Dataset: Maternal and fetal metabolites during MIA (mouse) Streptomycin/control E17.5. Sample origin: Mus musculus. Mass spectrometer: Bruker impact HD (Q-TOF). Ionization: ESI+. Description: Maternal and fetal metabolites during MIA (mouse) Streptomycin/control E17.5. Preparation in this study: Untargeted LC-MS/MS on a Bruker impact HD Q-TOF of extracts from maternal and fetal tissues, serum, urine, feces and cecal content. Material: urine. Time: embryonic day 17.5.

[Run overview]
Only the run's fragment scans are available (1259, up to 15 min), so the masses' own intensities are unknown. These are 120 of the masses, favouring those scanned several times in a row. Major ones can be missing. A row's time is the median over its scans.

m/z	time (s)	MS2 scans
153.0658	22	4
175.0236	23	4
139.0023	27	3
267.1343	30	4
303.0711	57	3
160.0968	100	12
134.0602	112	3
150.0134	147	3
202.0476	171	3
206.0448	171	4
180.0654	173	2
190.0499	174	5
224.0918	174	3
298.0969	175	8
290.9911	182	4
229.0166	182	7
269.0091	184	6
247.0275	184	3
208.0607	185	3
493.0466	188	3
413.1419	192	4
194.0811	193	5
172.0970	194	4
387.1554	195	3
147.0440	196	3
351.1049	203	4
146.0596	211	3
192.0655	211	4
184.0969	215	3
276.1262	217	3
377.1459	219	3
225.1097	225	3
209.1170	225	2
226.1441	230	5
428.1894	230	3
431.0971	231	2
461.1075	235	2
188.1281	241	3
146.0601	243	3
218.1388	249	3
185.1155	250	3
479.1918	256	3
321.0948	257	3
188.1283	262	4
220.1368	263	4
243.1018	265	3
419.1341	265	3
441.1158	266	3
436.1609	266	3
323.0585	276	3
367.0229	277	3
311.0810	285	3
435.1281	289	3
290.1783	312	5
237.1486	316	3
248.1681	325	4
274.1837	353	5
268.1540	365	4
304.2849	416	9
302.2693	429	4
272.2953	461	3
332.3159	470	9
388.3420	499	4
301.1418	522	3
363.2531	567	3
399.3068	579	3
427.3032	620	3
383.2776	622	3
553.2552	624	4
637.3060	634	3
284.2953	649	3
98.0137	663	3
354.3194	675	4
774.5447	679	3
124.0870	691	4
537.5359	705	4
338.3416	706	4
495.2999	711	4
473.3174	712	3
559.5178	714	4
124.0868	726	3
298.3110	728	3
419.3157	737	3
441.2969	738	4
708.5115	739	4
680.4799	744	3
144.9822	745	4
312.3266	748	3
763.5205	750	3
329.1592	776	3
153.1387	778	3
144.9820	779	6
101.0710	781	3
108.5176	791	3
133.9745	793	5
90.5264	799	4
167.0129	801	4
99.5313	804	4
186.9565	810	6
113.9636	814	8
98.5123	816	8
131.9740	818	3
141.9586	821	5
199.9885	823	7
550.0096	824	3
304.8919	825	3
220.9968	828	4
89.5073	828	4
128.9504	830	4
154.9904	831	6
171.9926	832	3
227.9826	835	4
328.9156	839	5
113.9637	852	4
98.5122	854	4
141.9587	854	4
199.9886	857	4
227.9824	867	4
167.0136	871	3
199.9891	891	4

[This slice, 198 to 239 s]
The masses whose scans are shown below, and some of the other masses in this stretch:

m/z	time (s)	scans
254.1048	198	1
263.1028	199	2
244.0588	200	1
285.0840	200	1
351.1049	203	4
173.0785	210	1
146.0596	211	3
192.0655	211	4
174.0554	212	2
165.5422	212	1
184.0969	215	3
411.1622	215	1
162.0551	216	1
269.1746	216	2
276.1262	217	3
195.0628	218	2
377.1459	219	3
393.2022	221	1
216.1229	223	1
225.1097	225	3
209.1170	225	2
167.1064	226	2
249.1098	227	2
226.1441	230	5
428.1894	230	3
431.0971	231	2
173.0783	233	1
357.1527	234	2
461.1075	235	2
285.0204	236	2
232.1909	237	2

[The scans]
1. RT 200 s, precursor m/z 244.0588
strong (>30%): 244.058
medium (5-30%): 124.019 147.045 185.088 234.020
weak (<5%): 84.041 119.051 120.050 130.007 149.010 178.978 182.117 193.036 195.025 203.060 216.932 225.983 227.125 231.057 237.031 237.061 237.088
Composition C11H11NNaO4+; not identified further. This ion alone may not settle the call.

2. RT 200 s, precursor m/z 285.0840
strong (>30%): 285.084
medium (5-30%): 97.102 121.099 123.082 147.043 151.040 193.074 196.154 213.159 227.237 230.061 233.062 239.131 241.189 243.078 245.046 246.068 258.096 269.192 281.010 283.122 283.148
Best ion formula, uncertain: C13H14N2NaO4+. This ion alone may not settle the call.

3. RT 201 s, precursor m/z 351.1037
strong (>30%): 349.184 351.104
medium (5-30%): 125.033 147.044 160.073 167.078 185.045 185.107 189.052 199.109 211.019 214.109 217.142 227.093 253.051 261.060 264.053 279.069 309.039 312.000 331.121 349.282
Best ion formula, uncertain: C15H20NaO8+. A better scan would help confirm this.

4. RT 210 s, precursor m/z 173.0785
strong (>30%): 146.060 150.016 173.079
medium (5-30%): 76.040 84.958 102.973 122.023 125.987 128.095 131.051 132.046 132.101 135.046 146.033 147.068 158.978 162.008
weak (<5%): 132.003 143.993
Best ion formula, uncertain: C6H14NaO4+. The call may need more than this one scan. Some main peaks are unassigned, so the spectrum may be mixed.

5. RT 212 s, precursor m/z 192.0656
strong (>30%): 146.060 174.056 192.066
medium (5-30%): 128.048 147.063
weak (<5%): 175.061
[M+H]+ of C10H9NO3; a weak lead is (2-oxo-2,3-dihydro-1H-indol-3-yl)acetic acid, O=C(O)CC1C(O)=Nc2ccccc21 or something close to it. (p = 0.69). Class: Indoles and derivatives.
Assigned peaks:
  146.060 C9H8NO+ (CH2O2 lost)
  174.056 C10H8NO2+ (H2O lost)
  192.066 precursor
Chance of each structure for C10H9NO3 [M+H]+:
  (2-oxo-2,3-dihydro-1H-indol-3-yl)acetic acid, O=C(O)CC1C(O)=Nc2ccccc21 0.43
  4-hydroxy-1,2-dihydroquinoline-2-carboxylic acid, O=C(O)C1C=C(O)c2ccccc2N1 0.03
  not listed 0.54

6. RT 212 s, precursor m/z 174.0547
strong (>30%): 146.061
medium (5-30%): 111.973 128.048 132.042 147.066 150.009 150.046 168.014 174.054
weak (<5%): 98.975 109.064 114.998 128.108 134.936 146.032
Elutes with scan 5, and together they fit one molecule, C10H9NO3, as [M+H]+ there and [M+H-H2O]+ here. So this ion is probably C10H8NO2+.
Assigned peaks:
  146.061 C9H8NO+ (CO lost)
  174.054 precursor
Chance of each structure for C10H7NO2 [M+H]+:
  2-quinolinecarboxylic acid, O=C(O)c1ccc2ccccc2n1 0.38
  not listed 0.62

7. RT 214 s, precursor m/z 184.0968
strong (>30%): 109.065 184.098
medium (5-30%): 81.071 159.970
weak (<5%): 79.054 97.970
Composition C9H14NO3+; not identified further. (p = 0.99). Class: Carboxylic acids and derivatives.
Assigned peaks:
  79.054 C6H7+
  81.071 C6H9+
  109.065 C7H9O+ (C2H5NO2 lost)
  184.098 precursor

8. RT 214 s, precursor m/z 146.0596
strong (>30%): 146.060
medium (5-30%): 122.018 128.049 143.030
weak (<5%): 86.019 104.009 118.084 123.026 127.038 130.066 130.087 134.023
Best ion formula, uncertain: C9H8NO+. Possibly formed in the source.

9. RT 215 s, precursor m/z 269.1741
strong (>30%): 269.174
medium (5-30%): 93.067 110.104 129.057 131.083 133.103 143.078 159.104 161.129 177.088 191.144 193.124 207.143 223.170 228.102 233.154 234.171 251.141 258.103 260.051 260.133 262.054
Best ion formula, uncertain: C15H25O4+.

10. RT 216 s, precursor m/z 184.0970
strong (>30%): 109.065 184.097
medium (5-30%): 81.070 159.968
Composition C9H14NO3+; not identified further. (p = 0.99). Class: Carboxylic acids and derivatives.
Assigned peaks:
  81.070 C6H9+
  109.065 C7H9O+ (C2H5NO2 lost)
  184.097 precursor

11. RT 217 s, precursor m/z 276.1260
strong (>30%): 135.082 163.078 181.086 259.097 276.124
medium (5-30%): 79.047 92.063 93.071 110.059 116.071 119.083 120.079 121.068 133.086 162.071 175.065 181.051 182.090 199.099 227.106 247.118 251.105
Composition C12H22NO4S+; not identified further. A better scan would help confirm this. (p = 0.97).
Assigned peaks:
  93.071 C7H9+
  121.068 C5H13OS+
  133.086 C6H13O3+
  135.082 C9H11O+
  163.078 C7H15O2S+
  181.086 C10H13O3+
  276.124 precursor

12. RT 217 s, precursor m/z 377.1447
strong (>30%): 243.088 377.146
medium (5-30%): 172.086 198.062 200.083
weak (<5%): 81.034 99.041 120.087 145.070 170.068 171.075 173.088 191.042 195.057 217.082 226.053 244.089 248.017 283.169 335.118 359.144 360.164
Tentatively Riboflavin, Cc1cc2nc3c(=O)[nH]c(=O)nc-3n(CC(O)C(O)C(O)CO)c2cc1C (C17H20N4O6, [M+H]+). (p = 0.56). Class: Pteridines and derivatives.
Assigned peaks:
  81.034 C5H5O+
  172.086 C10H10N3+
  191.042 C4H7N4O5+
  195.057 C12H7N2O+
  200.083 C11H10N3O+
  217.082 C8H13N2O5+
  377.146 precursor
Chance of each structure for C17H20N4O6 [M+H]+:
  Riboflavin, Cc1cc2nc3c(=O)[nH]c(=O)nc-3n(CC(O)C(O)C(O)CO)c2cc1C 0.56
  Cc1ccc2c(nc3c(=O)[nH]c(=O)nc-3n2CC(O)C(O)C(O)CO)c1C 0.06
  not listed 0.38

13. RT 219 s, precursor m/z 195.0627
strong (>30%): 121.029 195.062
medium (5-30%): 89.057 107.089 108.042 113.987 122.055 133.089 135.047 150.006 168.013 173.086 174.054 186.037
Best ion formula, uncertain: C8H12NaO4+. A better scan would help confirm this.

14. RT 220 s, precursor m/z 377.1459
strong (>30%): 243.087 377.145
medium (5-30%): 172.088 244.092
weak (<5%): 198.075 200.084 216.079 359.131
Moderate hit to Riboflavin, OC(Cn1c2nc(=O)[nH]c(=O)c-2nc2cc(C)c(C)cc21)C(O)C(O)CO; C17H20N4O6 as [M+H]+. The formula is firmer than the structure. (Organoheterocyclic compounds > Pteridines and derivatives).
Assigned peaks:
  172.088 C10H10N3+
  377.145 precursor

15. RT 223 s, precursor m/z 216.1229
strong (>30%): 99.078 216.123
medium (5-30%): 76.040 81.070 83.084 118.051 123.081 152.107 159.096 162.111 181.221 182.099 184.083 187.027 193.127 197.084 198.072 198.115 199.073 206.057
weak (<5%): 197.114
Best ion formula, uncertain: C10H18NO4+. The call may need more than this one scan.

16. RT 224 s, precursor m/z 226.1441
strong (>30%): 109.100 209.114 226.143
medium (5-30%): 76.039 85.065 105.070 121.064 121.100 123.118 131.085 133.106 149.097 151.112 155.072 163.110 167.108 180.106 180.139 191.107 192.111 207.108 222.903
Composition C12H20NO3+; not identified further. (p = 0.99).
Assigned peaks:
  76.039 C2H6NO2+
  85.065 C5H9O+
  105.070 C8H9+
  123.118 C9H15+
  131.085 C10H11+
  149.097 C10H13O+ (C2H7NO2 lost)
  151.112 C10H15O+ (C2H5NO2 lost)
  167.108 C10H15O2+ (C2H5NO lost)
  180.139 C11H18NO+ (CH2O2 lost)
  191.107 C12H15O2+ (H2O + NH3 lost)
  226.143 precursor

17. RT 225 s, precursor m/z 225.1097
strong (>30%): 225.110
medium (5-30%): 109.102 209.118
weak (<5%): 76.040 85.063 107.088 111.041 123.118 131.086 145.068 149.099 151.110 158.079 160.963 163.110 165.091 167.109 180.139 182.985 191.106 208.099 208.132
Best ion formula, uncertain: C10H18NaO4+.

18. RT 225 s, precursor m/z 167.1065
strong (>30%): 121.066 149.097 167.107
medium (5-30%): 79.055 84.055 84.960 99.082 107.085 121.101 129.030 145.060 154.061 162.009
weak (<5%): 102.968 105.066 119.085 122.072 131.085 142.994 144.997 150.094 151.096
C10H15O2+; most likely C10H14O2 as [M+H]+. No structure assigned. (p = 0.91).
Assigned peaks:
  79.055 C6H7+ (C4H8O2 lost)
  99.082 C6H11O+ (C4H4O lost)
  107.085 C8H11+ (C2H4O2 lost)
  119.085 C9H11+ (CH4O2 lost)
  121.066 C8H9O+ (C2H6O lost)
  121.101 C9H13+ (CH2O2 lost)
  131.085 C10H11+ (2 H2O lost)
  149.097 C10H13O+ (H2O lost)
  167.107 precursor
Chance of each structure for C10H14O2 [M+H]+:
  C=C(C)C1CC(=O)C2(C)OC2C1 0.23
  7-hydroxy-3-methyl-2,3,4,5,6,7-hexahydroinden-1-one, CC1CC(=O)C2=C1CCCC2O 0.15
  4-hydroxy-3-methyl-2,3,4,5,6,7-hexahydroinden-1-one, CC1CC(=O)C2=C1C(O)CCC2 0.10
  not listed 0.52

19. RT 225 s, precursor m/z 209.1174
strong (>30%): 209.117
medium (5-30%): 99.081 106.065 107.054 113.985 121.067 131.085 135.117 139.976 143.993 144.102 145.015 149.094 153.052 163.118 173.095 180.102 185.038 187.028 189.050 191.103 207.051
Composition C12H17O3+; not identified further.

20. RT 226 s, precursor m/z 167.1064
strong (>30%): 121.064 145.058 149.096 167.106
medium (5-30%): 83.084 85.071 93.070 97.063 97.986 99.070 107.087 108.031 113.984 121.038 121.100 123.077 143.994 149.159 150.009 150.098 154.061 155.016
C10H15O2+; most likely C10H14O2 as [M+H]+. No structure assigned.

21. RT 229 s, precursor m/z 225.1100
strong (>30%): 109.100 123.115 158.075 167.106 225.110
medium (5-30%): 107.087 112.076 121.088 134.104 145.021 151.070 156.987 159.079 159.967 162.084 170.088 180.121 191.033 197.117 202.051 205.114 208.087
Best ion formula, uncertain: C10H18NaO4+.

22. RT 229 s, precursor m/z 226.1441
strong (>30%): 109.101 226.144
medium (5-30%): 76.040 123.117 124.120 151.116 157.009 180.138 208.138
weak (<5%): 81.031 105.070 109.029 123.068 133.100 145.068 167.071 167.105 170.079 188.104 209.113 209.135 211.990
C12H20NO3+; most likely C12H19NO3 as [M+H]+. No structure assigned. (p = 0.78).
Assigned peaks:
  76.040 C2H6NO2+
  105.070 C8H9+
  109.029 C6H5O2+
  109.101 C8H13+
  123.117 C9H15+
  167.071 C9H11O3+ (C3H9N lost)
  180.138 C11H18NO+ (CH2O2 lost)
  226.144 precursor

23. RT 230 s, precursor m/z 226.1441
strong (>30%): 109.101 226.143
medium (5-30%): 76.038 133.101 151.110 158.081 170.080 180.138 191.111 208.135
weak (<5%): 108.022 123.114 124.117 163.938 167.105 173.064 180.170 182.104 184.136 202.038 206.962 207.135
C12H20NO3+; most likely C12H19NO3 as [M+H]+. No structure assigned. (p = 0.81). Class: Carboxylic acids and derivatives.
Assigned peaks:
  109.101 C8H13+
  133.101 C10H13+ (C2H7NO3 lost)
  158.081 C7H12NO3+ (C5H8 lost)
  170.080 C8H12NO3+ (C4H8 lost)
  180.138 C11H18NO+ (CH2O2 lost)
  208.135 C12H18NO2+ (H2O lost)
  226.143 precursor

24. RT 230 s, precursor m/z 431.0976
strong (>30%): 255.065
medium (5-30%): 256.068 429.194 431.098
C21H19O10+; most likely C21H18O10 as [M+H]+. No structure assigned. (p = 0.84). Class: Isoflavonoids.
Assigned peaks:
  255.065 C15H11O4+
  431.098 precursor
Chance of each structure for C21H18O10 [M+H]+:
  daidzein-7-o-glucuronide, O=C(O)C1OC(Oc2ccc3c(=O)c(-c4ccc(O)cc4)coc3c2)C(O)C(O)C1O 0.49
  Daidzein 4'-O-glucuronide, O=C(O)C1OC(Oc2ccc(-c3coc4cc(O)ccc4c3=O)cc2)C(O)C(O)C1O 0.06
  not listed 0.45

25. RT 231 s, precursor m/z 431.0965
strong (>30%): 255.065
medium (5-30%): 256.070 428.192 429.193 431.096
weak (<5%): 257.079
C21H19O10+; most likely C21H18O10 as [M+H]+. No structure assigned. A better scan would help confirm this. (p = 0.81).
Assigned peaks:
  255.065 C15H11O4+
  257.079 C15H13O4+
  431.096 precursor
Chance of each structure for C21H18O10 [M+H]+:
  daidzein-7-o-glucuronide, O=C(O)C1OC(Oc2ccc3c(=O)c(-c4ccc(O)cc4)coc3c2)C(O)C(O)C1O 0.37
  Daidzein 4'-O-glucuronide, O=C(O)C1OC(Oc2ccc(-c3coc4cc(O)ccc4c3=O)cc2)C(O)C(O)C1O 0.04
  not listed 0.59

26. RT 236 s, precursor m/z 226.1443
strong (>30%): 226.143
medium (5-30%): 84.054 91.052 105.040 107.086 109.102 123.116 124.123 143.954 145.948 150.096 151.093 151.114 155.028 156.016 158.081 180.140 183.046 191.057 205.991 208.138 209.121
Composition C12H20NO3+; not identified further.

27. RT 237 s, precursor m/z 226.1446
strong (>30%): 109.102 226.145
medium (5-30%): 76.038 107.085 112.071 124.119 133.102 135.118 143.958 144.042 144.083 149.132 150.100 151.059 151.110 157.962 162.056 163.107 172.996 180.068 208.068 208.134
Composition C12H20NO3+; not identified further.

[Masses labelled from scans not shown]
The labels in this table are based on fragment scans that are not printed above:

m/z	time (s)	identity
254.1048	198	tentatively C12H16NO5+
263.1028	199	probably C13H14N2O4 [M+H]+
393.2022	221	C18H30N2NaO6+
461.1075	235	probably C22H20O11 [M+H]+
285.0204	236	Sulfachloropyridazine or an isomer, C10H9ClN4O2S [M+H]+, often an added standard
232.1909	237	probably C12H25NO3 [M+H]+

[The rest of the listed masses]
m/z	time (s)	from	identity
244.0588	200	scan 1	probably C11H11NNaO4+
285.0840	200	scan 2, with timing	probably [M+Na]+ of the molecule that gives 263.1028 (C13H14N2O4)
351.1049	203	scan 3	tentatively C15H20NaO8+
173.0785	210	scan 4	tentatively C6H14NaO4+ (the spectrum may be mixed)
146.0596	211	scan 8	tentatively C9H8NO+
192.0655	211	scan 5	tentatively (2-oxo-2,3-dihydro-1H-indol-3-yl)acetic acid or an isomer, C10H9NO3 [M+H]+
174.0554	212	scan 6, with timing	probably [M+H-H2O]+ of the molecule that gives 192.0655 (tentatively (2-oxo-2,3-dihydro-1H-indol-3-yl)acetic acid or an isomer)
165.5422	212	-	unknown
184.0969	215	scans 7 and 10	C9H14NO3+
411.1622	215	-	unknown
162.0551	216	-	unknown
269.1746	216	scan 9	tentatively C15H25O4+
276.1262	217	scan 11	probably C12H22NO4S+
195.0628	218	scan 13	tentatively C8H12NaO4+
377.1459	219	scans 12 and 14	tentatively Riboflavin, C17H20N4O6 [M+H]+
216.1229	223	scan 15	tentatively C10H18NO4+
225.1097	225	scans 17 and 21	tentatively C10H18NaO4+
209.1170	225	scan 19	probably C12H17O3+
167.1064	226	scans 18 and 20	probably C10H14O2 [M+H]+
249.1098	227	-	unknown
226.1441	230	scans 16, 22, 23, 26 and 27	probably C12H19NO3 [M+H]+
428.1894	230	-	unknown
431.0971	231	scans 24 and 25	probably C21H18O10 [M+H]+
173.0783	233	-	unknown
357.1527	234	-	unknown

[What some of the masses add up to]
- At 199 s, 2 masses probably come from one molecule, C13H14N2O4: 263.1028 [M+H]+ and 285.0840 [M+Na]+.
- At 211 s, 2 masses probably come from one molecule, tentatively (2-oxo-2,3-dihydro-1H-indol-3-yl)acetic acid or an isomer (C10H9NO3): 192.0655 [M+H]+ and 174.0554 [M+H-H2O]+.